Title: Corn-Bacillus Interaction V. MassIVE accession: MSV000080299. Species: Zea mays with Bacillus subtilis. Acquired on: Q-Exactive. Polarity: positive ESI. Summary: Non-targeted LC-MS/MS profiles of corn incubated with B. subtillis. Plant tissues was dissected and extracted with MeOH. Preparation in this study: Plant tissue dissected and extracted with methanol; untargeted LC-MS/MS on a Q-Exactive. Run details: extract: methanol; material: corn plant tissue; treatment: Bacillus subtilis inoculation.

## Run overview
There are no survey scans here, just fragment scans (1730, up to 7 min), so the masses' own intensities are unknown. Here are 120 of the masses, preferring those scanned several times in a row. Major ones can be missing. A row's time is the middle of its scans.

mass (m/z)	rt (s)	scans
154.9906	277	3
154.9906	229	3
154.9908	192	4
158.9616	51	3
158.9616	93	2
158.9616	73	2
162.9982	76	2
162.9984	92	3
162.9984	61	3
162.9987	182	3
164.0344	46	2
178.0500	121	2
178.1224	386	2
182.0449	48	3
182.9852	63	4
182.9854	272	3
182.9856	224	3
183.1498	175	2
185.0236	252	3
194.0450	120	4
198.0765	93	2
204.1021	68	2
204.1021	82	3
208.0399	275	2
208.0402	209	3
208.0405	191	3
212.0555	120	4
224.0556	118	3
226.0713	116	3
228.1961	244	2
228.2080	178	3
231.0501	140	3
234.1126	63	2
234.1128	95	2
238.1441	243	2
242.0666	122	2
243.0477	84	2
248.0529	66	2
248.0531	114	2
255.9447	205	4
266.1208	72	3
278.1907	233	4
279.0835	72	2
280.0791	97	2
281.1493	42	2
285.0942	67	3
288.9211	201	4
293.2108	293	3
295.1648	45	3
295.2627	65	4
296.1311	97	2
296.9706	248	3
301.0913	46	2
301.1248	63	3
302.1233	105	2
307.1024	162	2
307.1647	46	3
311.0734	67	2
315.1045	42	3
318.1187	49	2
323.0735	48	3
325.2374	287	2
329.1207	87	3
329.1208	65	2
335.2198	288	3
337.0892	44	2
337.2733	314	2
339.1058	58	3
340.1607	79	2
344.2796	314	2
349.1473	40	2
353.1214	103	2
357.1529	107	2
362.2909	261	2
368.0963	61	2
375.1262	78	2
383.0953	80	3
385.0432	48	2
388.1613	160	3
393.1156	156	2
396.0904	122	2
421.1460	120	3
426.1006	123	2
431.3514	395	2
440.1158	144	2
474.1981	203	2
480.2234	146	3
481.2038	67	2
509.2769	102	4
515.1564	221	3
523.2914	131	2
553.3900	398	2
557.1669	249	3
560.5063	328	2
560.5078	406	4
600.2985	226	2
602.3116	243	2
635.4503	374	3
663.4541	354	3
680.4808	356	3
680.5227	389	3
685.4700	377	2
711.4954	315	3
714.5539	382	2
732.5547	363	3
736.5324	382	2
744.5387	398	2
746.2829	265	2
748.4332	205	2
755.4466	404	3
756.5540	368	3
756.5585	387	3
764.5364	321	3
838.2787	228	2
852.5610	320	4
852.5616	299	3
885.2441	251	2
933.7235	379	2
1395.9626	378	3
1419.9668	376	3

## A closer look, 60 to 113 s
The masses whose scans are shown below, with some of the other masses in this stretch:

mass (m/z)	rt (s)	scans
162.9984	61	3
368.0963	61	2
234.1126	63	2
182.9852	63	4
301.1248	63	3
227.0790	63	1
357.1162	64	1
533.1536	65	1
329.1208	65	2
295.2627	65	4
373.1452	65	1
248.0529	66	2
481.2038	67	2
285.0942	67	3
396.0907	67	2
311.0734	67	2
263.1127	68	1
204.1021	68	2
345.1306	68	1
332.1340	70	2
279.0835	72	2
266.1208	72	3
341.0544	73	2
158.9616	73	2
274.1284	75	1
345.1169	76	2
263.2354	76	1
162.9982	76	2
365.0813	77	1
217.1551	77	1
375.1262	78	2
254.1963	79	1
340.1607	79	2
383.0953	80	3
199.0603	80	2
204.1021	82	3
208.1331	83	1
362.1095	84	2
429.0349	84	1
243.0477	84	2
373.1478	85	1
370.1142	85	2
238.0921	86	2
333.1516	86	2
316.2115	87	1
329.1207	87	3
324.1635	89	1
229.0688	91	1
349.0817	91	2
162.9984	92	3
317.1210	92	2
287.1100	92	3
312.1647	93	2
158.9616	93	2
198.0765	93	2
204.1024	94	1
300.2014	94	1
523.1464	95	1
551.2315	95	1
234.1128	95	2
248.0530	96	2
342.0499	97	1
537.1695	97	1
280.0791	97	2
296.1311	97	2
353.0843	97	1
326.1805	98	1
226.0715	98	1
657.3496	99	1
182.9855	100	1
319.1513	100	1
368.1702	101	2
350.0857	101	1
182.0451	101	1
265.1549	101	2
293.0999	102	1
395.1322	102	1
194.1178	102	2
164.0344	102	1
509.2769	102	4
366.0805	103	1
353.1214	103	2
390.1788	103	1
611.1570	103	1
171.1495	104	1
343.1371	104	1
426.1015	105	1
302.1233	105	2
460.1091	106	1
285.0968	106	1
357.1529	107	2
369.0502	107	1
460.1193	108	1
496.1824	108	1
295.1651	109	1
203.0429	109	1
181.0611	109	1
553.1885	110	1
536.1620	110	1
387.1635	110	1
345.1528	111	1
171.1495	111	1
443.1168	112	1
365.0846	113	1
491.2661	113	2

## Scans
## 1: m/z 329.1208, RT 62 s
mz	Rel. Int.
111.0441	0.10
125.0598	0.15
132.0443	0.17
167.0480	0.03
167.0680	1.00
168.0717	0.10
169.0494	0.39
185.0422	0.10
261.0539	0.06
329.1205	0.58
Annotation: Ion C13H22NaO8+, likely [M+Na]+ of C13H22O8; structure open. Confidence 0.82.
Assigned peaks:
  111.0441 = C6H7O2+
  125.0598 = C7H9O2+
  167.0680 = C7H12NaO3+
  169.0494 = C8H9O4+
  185.0422 = C6H10NaO5+
  329.1205 = precursor

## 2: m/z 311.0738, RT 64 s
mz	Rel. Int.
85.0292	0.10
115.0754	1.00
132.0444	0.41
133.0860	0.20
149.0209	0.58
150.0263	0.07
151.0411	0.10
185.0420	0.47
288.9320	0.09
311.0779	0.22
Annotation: Ion C12H16NaO8+, likely [M+Na]+ of C12H16O8; structure open. Confidence 0.83.
Assigned peaks:
  85.0292 = C4H5O2+
  115.0754 = C6H11O2+
  133.0860 = C6H13O3+
  149.0209 = C6H6NaO3+
  185.0420 = C6H10NaO5+

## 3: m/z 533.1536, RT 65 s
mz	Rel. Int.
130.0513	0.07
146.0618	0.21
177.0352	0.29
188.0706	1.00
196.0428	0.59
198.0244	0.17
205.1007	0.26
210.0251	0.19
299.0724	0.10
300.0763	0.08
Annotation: Best ion formula, uncertain: C20H29N4O11S+. A better scan would help confirm this. Confidence 0.65.
Assigned peaks:
  177.0352 = C8H7N3S+•
  188.0706 = C11H10NO2+
  196.0428 = C9H10NO2S+
  198.0244 = C4H8NO8+
  210.0251 = C5H8NO8+
  300.0763 = C9H18NO8S+

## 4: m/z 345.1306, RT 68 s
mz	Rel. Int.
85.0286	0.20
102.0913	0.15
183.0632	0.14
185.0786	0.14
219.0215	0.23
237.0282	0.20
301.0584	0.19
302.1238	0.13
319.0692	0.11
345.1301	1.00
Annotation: Precursor loses HNCO to 302.1238. Small ions: 85.0286 C4H5O2+. No confident formula. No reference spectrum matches.

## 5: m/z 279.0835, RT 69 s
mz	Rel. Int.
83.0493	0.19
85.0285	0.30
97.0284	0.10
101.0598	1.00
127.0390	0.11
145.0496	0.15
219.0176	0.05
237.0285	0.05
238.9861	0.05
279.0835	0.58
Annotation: Best ion formula, uncertain: C12H16NaO6+. This ion alone may not settle the call. Confidence 0.58.
Assigned peaks:
  83.0493 = C5H7O+
  85.0285 = C4H5O2+
  97.0284 = C5H5O2+
  101.0598 = C5H9O2+
  127.0390 = C6H7O3+
  145.0496 = C6H9O4+
  279.0835 = precursor

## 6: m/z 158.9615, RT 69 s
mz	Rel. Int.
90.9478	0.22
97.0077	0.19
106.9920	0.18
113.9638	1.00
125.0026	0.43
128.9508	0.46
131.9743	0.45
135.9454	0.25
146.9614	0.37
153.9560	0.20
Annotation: Likely salt cluster ion. Confidence 0.80.

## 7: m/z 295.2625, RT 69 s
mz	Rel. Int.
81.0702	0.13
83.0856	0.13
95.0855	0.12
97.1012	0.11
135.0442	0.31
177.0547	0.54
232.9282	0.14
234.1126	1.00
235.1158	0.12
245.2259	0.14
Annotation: Best ion formula, uncertain: C19H35O2+. Much of the strong signal is not assigned to this ion.

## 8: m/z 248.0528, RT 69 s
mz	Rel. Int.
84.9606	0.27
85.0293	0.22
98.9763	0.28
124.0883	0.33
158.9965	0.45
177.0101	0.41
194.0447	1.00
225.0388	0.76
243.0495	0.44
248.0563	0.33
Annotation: The ion is C10H11NNaO5+. This ion alone may not settle the call. Much of the strong signal is not assigned to this ion.

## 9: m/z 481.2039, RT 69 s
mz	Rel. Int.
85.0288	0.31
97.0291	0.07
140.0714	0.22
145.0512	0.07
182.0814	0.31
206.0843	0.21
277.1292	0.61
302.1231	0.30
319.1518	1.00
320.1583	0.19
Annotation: Ion C19H33N2O12+, likely [M+NH4]+ of C19H29NO12; structure open. A better scan would help confirm this. Confidence 0.75.
Assigned peaks:
  85.0288 = C4H5O2+
  97.0291 = C5H5O2+
  140.0714 = C7H10NO2+
  182.0814 = C9H12NO3+
  206.0843 = C14H10N2+•
  277.1292 = C12H21O7+
  302.1231 = C13H20NO7+
  319.1518 = C13H23N2O7+

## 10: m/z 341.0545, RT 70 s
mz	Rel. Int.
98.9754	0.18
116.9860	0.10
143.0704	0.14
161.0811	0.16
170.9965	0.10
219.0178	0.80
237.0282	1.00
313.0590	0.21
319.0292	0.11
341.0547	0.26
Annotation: Precursor loses CO to 313.0590. Small ions: 143.0704 C7H11O3+. No confident formula. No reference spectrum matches.

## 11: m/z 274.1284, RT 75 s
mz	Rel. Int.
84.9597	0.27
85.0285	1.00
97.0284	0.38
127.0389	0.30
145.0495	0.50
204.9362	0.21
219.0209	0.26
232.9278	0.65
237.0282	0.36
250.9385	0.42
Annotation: Tentatively phenylglucoside, OCC1OC(Oc2ccccc2)C(O)C(O)C1O or a related isomer (C12H16O6, [M+NH4]+). Much of the strong signal is not assigned to this ion.

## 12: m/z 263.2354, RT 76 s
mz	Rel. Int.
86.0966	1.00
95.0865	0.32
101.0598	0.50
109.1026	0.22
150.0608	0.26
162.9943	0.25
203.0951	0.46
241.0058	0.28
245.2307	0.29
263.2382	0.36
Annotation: No confident formula. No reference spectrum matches.

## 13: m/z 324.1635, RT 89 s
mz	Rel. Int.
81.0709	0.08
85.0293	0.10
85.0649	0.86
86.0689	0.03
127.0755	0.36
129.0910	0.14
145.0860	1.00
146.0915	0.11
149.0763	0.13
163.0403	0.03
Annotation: Candidate ion formulas, none certain: C17H26NO3S+, score 0.52. The first would be C17H25NO3S as [M+H]+. If C17H26NO3S+: assigned product ions: 145.0860 C7H13O3+, 129.0910 C7H13O2+, 127.0755 C7H11O2+, 85.0649 C5H9O+, 85.0293 C4H5O2+, 81.0709 C6H9+. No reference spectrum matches.

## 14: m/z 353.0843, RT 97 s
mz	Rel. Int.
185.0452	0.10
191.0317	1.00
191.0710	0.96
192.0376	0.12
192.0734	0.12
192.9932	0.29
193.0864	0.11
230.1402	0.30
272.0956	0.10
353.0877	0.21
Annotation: Best ion formula, uncertain: C14H18NaO9+. This ion alone may not settle the call. Confidence 0.63.
Assigned peaks:
  185.0452 = C8H9O5+
  191.0317 = C8H8NaO4+
  191.0710 = C11H11O3+
  193.0864 = C11H13O3+
  353.0877 = precursor

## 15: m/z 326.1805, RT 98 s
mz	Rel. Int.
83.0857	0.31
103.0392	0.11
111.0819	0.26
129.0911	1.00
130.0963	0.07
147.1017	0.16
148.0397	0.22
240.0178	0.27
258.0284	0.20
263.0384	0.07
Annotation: Small ions: 147.1017 C7H15O3+, 129.0911 C7H13O2+, 103.0392 C4H7O3+, 83.0857 C6H11+. Candidate ion formulas, none certain: C13H28NO8+, score 0.29. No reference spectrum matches.

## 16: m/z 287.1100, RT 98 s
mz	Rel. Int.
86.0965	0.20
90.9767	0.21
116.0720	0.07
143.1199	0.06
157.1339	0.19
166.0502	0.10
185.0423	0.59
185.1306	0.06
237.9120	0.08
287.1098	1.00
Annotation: Small ions: 86.0965 C5H12N+. Possible markers: 86.0965 (leucine or isoleucine immonium). No confident formula. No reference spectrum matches.

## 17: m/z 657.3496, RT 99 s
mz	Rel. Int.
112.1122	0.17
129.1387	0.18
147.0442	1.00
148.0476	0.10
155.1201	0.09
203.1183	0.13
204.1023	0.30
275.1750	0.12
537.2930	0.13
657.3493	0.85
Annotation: Best ion formula, uncertain: C34H49N4O9+. Confidence 0.74.
Structure candidates for C34H48N4O9 [M+H]+, most likely first:
  O=C1CC(c2ccc(O)cc2)NCCCNCCCCN(C(=O)C=Cc2ccc(OC3OC(CO)C(O)C(O)C3O)cc2)CCCN1 (in silico) 0.11
  O=C1CC(c2ccc(OC3OC(CO)C(O)C(O)C3O)cc2)NCCCNCCCCN(C(=O)C=Cc2ccc(O)cc2)CCCN1 (in silico) 0.03
  none of these 0.86
Assigned peaks:
  112.1122 = C7H14N+
  129.1387 = C7H17N2+
  147.0442 = C9H7O2+
  203.1183 = C12H15N2O+
  204.1023 = C12H14NO2+
  275.1750 = C16H23N2O2+
  537.2930 = C26H41N4O8+
  657.3493 = precursor

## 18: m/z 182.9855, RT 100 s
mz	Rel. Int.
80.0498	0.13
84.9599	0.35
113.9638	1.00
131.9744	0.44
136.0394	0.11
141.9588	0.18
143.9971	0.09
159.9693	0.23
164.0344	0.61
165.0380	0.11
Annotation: Likely inorganic or metal-containing ion. Confidence 0.80.

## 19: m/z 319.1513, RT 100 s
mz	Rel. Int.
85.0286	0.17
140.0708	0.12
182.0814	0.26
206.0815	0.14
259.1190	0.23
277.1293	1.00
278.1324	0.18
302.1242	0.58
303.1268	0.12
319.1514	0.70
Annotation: Best ion formula, uncertain: C14H19N6O3+. Confidence 0.77.
Assigned peaks:
  85.0286 = C4H5O2+
  140.0708 = C7H10NO2+
  182.0814 = C9H12NO3+
  206.0815 = C11H12NO3+
  259.1190 = C13H15N4O2+ (CH4N2O lost)
  277.1293 = C13H17N4O3+ (CH2N2 lost)
  302.1242 = C14H16N5O3+ (NH3 lost)
  319.1514 = precursor

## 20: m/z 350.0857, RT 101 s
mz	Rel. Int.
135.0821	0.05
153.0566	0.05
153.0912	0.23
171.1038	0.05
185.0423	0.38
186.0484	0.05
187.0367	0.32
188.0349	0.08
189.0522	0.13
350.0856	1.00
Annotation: Ion C14H17NNaO8+, likely [M+Na]+ of C14H17NO8; structure open. A better scan would help confirm this. Confidence 0.81.
Assigned peaks:
  153.0566 = C11H7N+•
  153.0912 = C9H13O2+
  171.1038 = C12H13N+•
  185.0423 = C6H10NaO5+
  187.0367 = C9H8NaO3+
  188.0349 = C10H6NO3+
  189.0522 = C9H10NaO3+
  350.0856 = precursor

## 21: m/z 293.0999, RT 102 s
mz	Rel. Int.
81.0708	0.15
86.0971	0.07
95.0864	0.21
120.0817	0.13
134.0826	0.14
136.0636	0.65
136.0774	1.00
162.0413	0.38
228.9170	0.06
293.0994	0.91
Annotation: Small ions: 120.0817 C8H10N+, 95.0864 C7H11+, 86.0971 C5H12N+, 81.0708 C6H9+. No confident formula. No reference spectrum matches.

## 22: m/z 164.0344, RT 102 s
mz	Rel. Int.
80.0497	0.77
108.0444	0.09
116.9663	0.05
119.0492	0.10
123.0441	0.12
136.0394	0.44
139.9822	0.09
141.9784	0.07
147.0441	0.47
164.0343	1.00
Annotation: Best ion formula, uncertain: C8H6NO3+. Confidence 0.78.
Assigned peaks:
  80.0497 = C5H6N+ (C3O3 lost)
  108.0444 = C6H6NO+ (C2O2 lost)
  136.0394 = C7H6NO2+ (CO lost)
  164.0343 = precursor

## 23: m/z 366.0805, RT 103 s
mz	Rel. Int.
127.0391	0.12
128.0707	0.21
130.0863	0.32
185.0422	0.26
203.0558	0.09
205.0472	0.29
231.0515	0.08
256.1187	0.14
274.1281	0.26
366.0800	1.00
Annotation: Ion C14H17NNaO9+, likely [M+Na]+ of C14H17NO9; structure open. A better scan would help confirm this. Confidence 0.81.
Assigned peaks:
  127.0391 = C6H7O3+
  128.0707 = C6H10NO2+
  130.0863 = C6H12NO2+
  185.0422 = C6H10NaO5+
  203.0558 = C8H11O6+
  205.0472 = C9H10NaO4+
  231.0515 = C10H10NNaO4+•
  366.0800 = precursor

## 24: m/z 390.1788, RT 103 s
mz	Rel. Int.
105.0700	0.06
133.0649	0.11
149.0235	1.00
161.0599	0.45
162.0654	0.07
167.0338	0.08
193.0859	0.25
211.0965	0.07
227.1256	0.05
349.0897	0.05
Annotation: Tentatively Syringin, COc1cc(C=CCO)cc(OC)c1OC1OC(CO)C(O)C(O)C1O or a related isomer (C17H24O9, [M+NH4]+). Confidence 0.55.
Assigned peaks:
  105.0700 = C8H9+
  133.0649 = C9H9O+
  149.0235 = C8H5O3+
  161.0599 = C10H9O2+
  167.0338 = C8H7O4+
  193.0859 = C11H13O3+
  211.0965 = C11H15O4+

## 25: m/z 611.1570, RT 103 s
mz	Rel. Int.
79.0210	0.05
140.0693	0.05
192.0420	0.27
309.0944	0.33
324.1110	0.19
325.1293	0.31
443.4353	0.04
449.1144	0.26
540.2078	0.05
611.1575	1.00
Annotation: Best ion formula, uncertain: C25H32NaO16+. A better scan would help confirm this. Confidence 0.77.
Assigned peaks:
  192.0420 = C10H8O4+•
  309.0944 = C13H18NaO7+
  325.1293 = C16H21O7+
  449.1144 = C14H25O16+
  611.1575 = precursor

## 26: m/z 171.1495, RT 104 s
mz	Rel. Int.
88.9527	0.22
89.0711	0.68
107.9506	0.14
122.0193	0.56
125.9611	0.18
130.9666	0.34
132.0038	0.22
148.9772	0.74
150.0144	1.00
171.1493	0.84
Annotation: Best ion formula, uncertain: C9H19N2O+. This spectrum alone may not be enough to confirm it. Much of the strong signal is not assigned to this ion.

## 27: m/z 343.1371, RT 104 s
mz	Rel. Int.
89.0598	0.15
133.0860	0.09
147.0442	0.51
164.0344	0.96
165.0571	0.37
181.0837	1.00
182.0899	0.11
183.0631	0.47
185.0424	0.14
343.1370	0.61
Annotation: Precursor loses C6H10O5 to 181.0837. Small ions: 133.0860 C6H13O3+, 89.0598 C4H9O2+. No confident formula. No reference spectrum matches.

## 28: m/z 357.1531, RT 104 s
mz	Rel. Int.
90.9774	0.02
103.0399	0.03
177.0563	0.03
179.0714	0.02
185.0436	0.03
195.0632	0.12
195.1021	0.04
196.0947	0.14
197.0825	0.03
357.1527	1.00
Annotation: No confident formula. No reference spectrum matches.

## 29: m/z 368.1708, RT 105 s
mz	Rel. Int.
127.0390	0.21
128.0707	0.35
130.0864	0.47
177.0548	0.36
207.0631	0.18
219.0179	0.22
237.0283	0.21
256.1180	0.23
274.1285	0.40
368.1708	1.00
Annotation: Best ion formula, uncertain: C18H26NO7+. A better scan would help confirm this. Confidence 0.66.
Assigned peaks:
  127.0390 = C6H7O3+
  128.0707 = C6H10NO2+
  130.0864 = C6H12NO2+
  177.0548 = C10H9O3+
  256.1180 = C12H18NO5+
  274.1285 = C12H20NO6+ (C6H6O lost)
  368.1708 = precursor

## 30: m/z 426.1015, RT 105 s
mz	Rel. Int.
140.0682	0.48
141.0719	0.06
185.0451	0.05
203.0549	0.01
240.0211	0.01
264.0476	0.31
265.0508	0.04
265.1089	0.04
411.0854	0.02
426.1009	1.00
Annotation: Best ion formula, uncertain: C16H21NNaO11+. A better scan would help confirm this. Confidence 0.72.
Assigned peaks:
  140.0682 = C5H11NNaO2+
  185.0451 = C8H9O5+
  264.0476 = C10H11NNaO6+
  426.1009 = precursor

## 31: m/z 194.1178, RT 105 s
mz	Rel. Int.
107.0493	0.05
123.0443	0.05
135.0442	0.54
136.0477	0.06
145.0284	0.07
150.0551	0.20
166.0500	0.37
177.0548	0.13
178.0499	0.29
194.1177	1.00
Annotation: Ion C11H16NO2+, likely [M+H]+ of C11H15NO2; structure open.

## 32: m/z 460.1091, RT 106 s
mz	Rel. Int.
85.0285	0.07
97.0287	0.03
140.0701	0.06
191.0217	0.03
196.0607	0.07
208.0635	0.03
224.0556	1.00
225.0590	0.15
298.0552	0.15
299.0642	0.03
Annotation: Precursor loses C6H10O5 to 298.0552. Small ions: 85.0285 C4H5O2+. No confident formula. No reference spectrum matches.

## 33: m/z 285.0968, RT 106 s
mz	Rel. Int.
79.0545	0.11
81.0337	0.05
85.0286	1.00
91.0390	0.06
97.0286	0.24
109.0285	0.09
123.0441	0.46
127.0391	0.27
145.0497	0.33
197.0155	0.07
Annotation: Tentatively Benzoyl-beta-D-glucoside, O=C(OC1OC(CO)C(O)C(O)C1O)c1ccccc1 or a related isomer (C13H16O7, [M+H]+). Confidence 0.63. Class: Organooxygen compounds.
Assigned peaks:
  79.0545 = C6H7+
  81.0337 = C5H5O+
  85.0286 = C4H5O2+
  91.0390 = C3H7O3+
  97.0286 = C5H5O2+
  109.0285 = C6H5O2+
  123.0441 = C7H7O2+
  127.0391 = C6H7O3+
  145.0497 = C6H9O4+

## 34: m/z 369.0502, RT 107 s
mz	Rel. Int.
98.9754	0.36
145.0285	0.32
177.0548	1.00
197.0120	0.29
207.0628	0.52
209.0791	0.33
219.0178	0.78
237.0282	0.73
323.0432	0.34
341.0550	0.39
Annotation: Precursor loses CO to 341.0550. No confident formula. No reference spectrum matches.

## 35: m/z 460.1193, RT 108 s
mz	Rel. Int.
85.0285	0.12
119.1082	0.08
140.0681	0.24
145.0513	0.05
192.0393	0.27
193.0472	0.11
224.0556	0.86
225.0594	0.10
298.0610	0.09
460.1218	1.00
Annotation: Best ion formula, uncertain: C20H23NNaO10+. This ion alone may not settle the call. Confidence 0.86.
Assigned peaks:
  85.0285 = C4H5O2+
  140.0681 = C5H11NNaO2+
  192.0393 = C8H9NaO4+•
  193.0472 = C8H10NaO4+
  224.0556 = C10H10NO5+
  460.1218 = precursor

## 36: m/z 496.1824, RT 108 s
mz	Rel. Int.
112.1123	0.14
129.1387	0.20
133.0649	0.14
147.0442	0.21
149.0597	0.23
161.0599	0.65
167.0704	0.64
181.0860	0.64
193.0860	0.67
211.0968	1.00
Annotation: Best ion formula, uncertain: C23H30NO11+. Confidence 0.81.
Assigned peaks:
  112.1123 = C7H14N+
  133.0649 = C9H9O+
  147.0442 = C9H7O2+
  149.0597 = C9H9O2+
  161.0599 = C10H9O2+
  167.0704 = C9H11O3+
  181.0860 = C10H13O3+
  193.0860 = C11H13O3+
  211.0968 = C11H15O4+

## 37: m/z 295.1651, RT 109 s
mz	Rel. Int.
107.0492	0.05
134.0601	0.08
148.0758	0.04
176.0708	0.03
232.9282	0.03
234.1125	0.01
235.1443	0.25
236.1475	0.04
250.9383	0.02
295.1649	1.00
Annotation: Tentatively H-Tyr-Leu-OH, CC(C)CC(NC(=O)C(N)Cc1ccc(O)cc1)C(=O)O or a related isomer (C15H22N2O4, [M+H]+). Confidence 0.61. Class: Carboxylic acids and derivatives. A better scan would help confirm this.
Structure candidates for C15H22N2O4 [M+H]+, most likely first:
  H-Tyr-Leu-OH, CC(C)CC(NC(=O)C(N)Cc1ccc(O)cc1)C(=O)O 0.05
  H-Tyr-Ile-OH, CCC(C)C(NC(=O)C(N)Cc1ccc(O)cc1)C(=O)O 0.05
  CCCCC(NC(=O)C(N)Cc1ccc(O)cc1)C(=O)O 0.03
  none of these 0.87
Assigned peaks:
  107.0492 = C7H7O+
  134.0601 = C8H8NO+
  148.0758 = C9H10NO+
  176.0708 = C10H10NO2+
  234.1125 = C13H16NO3+ (C2H7NO lost)
  235.1443 = C13H19N2O2+ (C2H4O2 lost)
  295.1649 = precursor

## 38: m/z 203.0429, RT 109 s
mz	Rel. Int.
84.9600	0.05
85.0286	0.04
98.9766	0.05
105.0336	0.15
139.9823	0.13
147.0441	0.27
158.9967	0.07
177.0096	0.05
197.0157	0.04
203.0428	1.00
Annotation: The ion is C8H8N2NaO3+. This ion alone may not settle the call.

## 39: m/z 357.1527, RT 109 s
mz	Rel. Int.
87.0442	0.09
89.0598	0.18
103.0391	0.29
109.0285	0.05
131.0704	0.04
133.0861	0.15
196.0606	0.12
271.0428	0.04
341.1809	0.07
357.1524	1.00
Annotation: Small ions: 133.0861 C6H13O3+, 131.0704 C6H11O3+, 109.0285 C6H5O2+, 103.0391 C4H7O3+, 89.0598 C4H9O2+, 87.0442 C4H7O2+. Possible markers: 133.0861 (polyethylene glycol unit), 89.0598 (polyethylene glycol unit). No confident formula. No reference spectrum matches.

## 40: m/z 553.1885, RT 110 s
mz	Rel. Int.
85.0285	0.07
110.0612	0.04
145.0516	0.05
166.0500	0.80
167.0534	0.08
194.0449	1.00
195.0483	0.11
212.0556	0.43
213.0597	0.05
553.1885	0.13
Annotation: Tentatively DIBOA dihexose, COc1ccc2c(c1)OC(OC1OC(CO)C(O)C(OC3OC(CO)C(O)C(O)C3O)C1O)C(=O)N2O or a related isomer (C21H29NO15, [M+NH4]+). Confidence 0.53. Class: Benzoxazines.
Structure candidates for C21H29NO15 [M+NH4]+, most likely first:
  DIBOA dihexose, COc1ccc2c(c1)OC(OC1OC(CO)C(O)C(OC3OC(CO)C(O)C(O)C3O)C1O)C(=O)N2O 0.26
  COc1ccc2c(c1)OC(OC1OC(CO)C(O)C(O)C1O)C(=O)N2OC1OC(CO)C(O)C(O)C1O 0.13
  COc1ccc2c(c1)OC(OC1OC(COC3OC(CO)C(O)C(O)C3O)C(O)C(O)C1O)C(=O)N2O (in silico) 0.05
  COc1ccc2c(c1)OC(OC1OC(CO)C(OC3OC(CO)C(O)C(O)C3O)C(O)C1O)C(=O)N2O (in silico) 0.03
  DIMBOA + O-Hex-Hex, COc1ccc2c(c1)OC(OC1OC(CO)C(O)C(O)C1OC1OC(CO)C(O)C(O)C1O)C(=O)N2O (in silico) 0.03
  none of these 0.50
Assigned peaks:
  85.0285 = C4H5O2+
  166.0500 = C8H8NO3+
  194.0449 = C9H8NO4+
  212.0556 = C9H10NO5+
  553.1885 = precursor

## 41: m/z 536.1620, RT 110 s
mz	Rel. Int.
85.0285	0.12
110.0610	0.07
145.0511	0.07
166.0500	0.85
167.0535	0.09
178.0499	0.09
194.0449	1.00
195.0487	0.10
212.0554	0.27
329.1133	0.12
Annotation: Elutes with scan 40, and the two masses fit one molecule, C21H29NO15, as [M+NH4]+ there and [M+H]+ here. That would make the ion C21H30NO15+.
Structure candidates for C21H29NO15 [M+H]+, most likely first:
  DIBOA dihexose, COc1ccc2c(c1)OC(OC1OC(CO)C(O)C(OC3OC(CO)C(O)C(O)C3O)C1O)C(=O)N2O 0.14
  COc1ccc2c(c1)OC(OC1OC(CO)C(OC3OC(CO)C(O)C(O)C3O)C(O)C1O)C(=O)N2O (in silico) 0.04
  none of these 0.82
Assigned peaks:
  85.0285 = C4H5O2+
  110.0610 = C6H8NO+
  166.0500 = C8H8NO3+
  178.0499 = C9H8NO3+
  194.0449 = C9H8NO4+
  212.0554 = C9H10NO5+

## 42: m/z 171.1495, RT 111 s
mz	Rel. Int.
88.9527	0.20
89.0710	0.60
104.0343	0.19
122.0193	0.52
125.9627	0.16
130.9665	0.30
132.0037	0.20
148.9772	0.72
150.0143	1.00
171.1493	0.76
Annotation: Best ion formula, uncertain: C9H19N2O+. This spectrum alone may not be enough to confirm it. Much of the strong signal is not assigned to this ion.

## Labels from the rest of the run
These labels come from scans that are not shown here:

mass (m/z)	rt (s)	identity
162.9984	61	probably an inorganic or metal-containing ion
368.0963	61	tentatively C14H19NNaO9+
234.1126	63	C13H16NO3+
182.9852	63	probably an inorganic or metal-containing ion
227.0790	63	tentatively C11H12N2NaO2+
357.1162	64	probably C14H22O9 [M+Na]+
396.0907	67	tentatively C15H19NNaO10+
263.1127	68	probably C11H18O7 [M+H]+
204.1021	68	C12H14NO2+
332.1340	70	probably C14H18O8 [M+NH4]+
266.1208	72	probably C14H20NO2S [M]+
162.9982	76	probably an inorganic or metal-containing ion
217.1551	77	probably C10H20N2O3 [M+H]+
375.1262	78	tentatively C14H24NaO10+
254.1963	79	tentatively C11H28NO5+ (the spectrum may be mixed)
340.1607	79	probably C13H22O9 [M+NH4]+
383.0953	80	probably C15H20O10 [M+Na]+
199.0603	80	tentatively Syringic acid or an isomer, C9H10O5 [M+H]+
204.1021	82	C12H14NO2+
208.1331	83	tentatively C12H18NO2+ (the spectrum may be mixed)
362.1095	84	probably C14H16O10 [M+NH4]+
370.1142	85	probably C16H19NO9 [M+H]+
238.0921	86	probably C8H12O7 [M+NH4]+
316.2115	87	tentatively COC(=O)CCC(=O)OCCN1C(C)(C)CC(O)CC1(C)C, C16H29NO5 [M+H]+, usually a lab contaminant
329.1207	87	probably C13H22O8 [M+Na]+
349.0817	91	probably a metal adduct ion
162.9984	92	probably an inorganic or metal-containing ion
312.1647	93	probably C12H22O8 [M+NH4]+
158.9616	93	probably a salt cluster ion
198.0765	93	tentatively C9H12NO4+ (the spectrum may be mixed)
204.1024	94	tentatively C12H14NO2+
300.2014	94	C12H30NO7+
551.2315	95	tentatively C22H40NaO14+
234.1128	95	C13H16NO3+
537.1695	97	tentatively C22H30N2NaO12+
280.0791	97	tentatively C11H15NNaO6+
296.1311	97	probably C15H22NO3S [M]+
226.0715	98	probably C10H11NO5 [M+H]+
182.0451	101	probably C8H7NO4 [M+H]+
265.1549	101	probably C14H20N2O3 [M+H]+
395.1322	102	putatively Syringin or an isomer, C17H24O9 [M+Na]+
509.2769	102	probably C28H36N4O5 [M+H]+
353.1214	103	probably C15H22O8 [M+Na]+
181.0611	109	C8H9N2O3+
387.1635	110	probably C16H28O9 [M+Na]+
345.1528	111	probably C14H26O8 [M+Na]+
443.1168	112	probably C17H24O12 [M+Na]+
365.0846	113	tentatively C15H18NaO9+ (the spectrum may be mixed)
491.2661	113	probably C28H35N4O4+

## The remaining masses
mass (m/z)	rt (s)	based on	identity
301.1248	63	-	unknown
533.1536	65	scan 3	tentatively C20H29N4O11S+
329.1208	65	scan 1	probably C13H22O8 [M+Na]+
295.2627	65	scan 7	tentatively C19H35O2+ (the spectrum may be mixed)
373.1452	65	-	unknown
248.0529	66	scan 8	probably C10H11NNaO5+ (the spectrum may be mixed)
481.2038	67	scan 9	probably C19H29NO12 [M+NH4]+
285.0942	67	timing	probably [M+Na]+ of the molecule that gives 263.1127 (C11H18O7)
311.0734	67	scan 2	probably C12H16O8 [M+Na]+
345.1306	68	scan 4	unknown
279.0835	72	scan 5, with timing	probably [M+Na]+ of the molecule that gives 274.1284 (tentatively phenylglucoside or an isomer)
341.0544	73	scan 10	unknown
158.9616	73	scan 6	probably a salt cluster ion
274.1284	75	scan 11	tentatively phenylglucoside or an isomer, C12H16O6 [M+NH4]+ (the spectrum may be mixed)
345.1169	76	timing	probably [M+Na]+ of the molecule that gives 340.1607 (C13H22O9)
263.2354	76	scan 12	unknown
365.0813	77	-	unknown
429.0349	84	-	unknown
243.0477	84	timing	probably [M+Na]+ of the molecule that gives 238.0921 (C8H12O7)
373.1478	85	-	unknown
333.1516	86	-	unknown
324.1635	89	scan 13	unknown
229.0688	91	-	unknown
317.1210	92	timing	probably [M+Na]+ of the molecule that gives 312.1647 (C12H22O8)
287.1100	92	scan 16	unknown
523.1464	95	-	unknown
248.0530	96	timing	probably [M+Na]+ of the molecule that gives 226.0715 (C10H11NO5)
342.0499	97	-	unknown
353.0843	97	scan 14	tentatively C14H18NaO9+
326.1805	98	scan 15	unknown
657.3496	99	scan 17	tentatively C34H49N4O9+
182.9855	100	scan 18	probably an inorganic or metal-containing ion
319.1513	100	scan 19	tentatively C14H19N6O3+
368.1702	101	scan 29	tentatively C18H26NO7+
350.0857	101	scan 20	probably C14H17NO8 [M+Na]+
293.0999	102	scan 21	unknown
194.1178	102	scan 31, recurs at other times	probably C11H15NO2 [M+H]+ (perhaps background, or a peak's tail)
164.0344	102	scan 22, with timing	probably [M+H-H2O]+ of the molecule that gives 182.0451 (C8H7NO4)
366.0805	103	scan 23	probably C14H17NO9 [M+Na]+
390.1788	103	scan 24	tentatively Syringin or an isomer, C17H24O9 [M+NH4]+
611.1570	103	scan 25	tentatively C25H32NaO16+
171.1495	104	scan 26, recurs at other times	tentatively C9H19N2O+ (the spectrum may be mixed) (perhaps background, or a peak's tail)
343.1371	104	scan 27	unknown
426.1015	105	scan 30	tentatively C16H21NNaO11+
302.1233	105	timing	probably [M+NH4]+ of the molecule that gives 285.0968 (tentatively Benzoyl-beta-D-glucoside or an isomer)
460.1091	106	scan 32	unknown
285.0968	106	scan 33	tentatively Benzoyl-beta-D-glucoside or an isomer, C13H16O7 [M+H]+
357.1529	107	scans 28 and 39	unknown
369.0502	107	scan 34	unknown
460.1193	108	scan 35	tentatively C20H23NNaO10+
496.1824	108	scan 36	tentatively C23H30NO11+
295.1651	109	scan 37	tentatively H-Tyr-Leu-OH or an isomer, C15H22N2O4 [M+H]+
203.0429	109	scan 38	probably C8H8N2NaO3+
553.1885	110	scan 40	tentatively DIBOA dihexose or an isomer, C21H29NO15 [M+NH4]+
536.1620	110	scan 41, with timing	probably [M+H]+ of the molecule that gives 553.1885 (tentatively DIBOA dihexose or an isomer)
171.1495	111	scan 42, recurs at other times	tentatively C9H19N2O+ (the spectrum may be mixed) (perhaps background, or a peak's tail)

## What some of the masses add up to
- At 68 s, 2 masses probably come from one molecule, C11H18O7: 263.1127 [M+H]+ and 285.0942 [M+Na]+.
- At 75 s, 2 masses probably come from one molecule, tentatively phenylglucoside or an isomer (C12H16O6): 274.1284 [M+NH4]+ and 279.0835 [M+Na]+.
- At 79 s, 2 masses probably come from one molecule, C13H22O9: 340.1607 [M+NH4]+ and 345.1169 [M+Na]+.
- At 86 s, 2 masses probably come from one molecule, C8H12O7: 238.0921 [M+NH4]+ and 243.0477 [M+Na]+.
- At 93 s, 2 masses probably come from one molecule, C12H22O8: 312.1647 [M+NH4]+ and 317.1210 [M+Na]+.
- At 98 s, 2 masses probably come from one molecule, C10H11NO5: 226.0715 [M+H]+ and 248.0530 [M+Na]+.
- At 101 s, 2 masses probably come from one molecule, C8H7NO4: 182.0451 [M+H]+ and 164.0344 [M+H-H2O]+.
- At 106 s, 2 masses probably come from one molecule, tentatively Benzoyl-beta-D-glucoside or an isomer (C13H16O7): 285.0968 [M+H]+ and 302.1233 [M+NH4]+.
- At 110 s, 2 masses probably come from one molecule, tentatively DIBOA dihexose or an isomer (C21H29NO15): 553.1885 [M+NH4]+ and 536.1620 [M+H]+.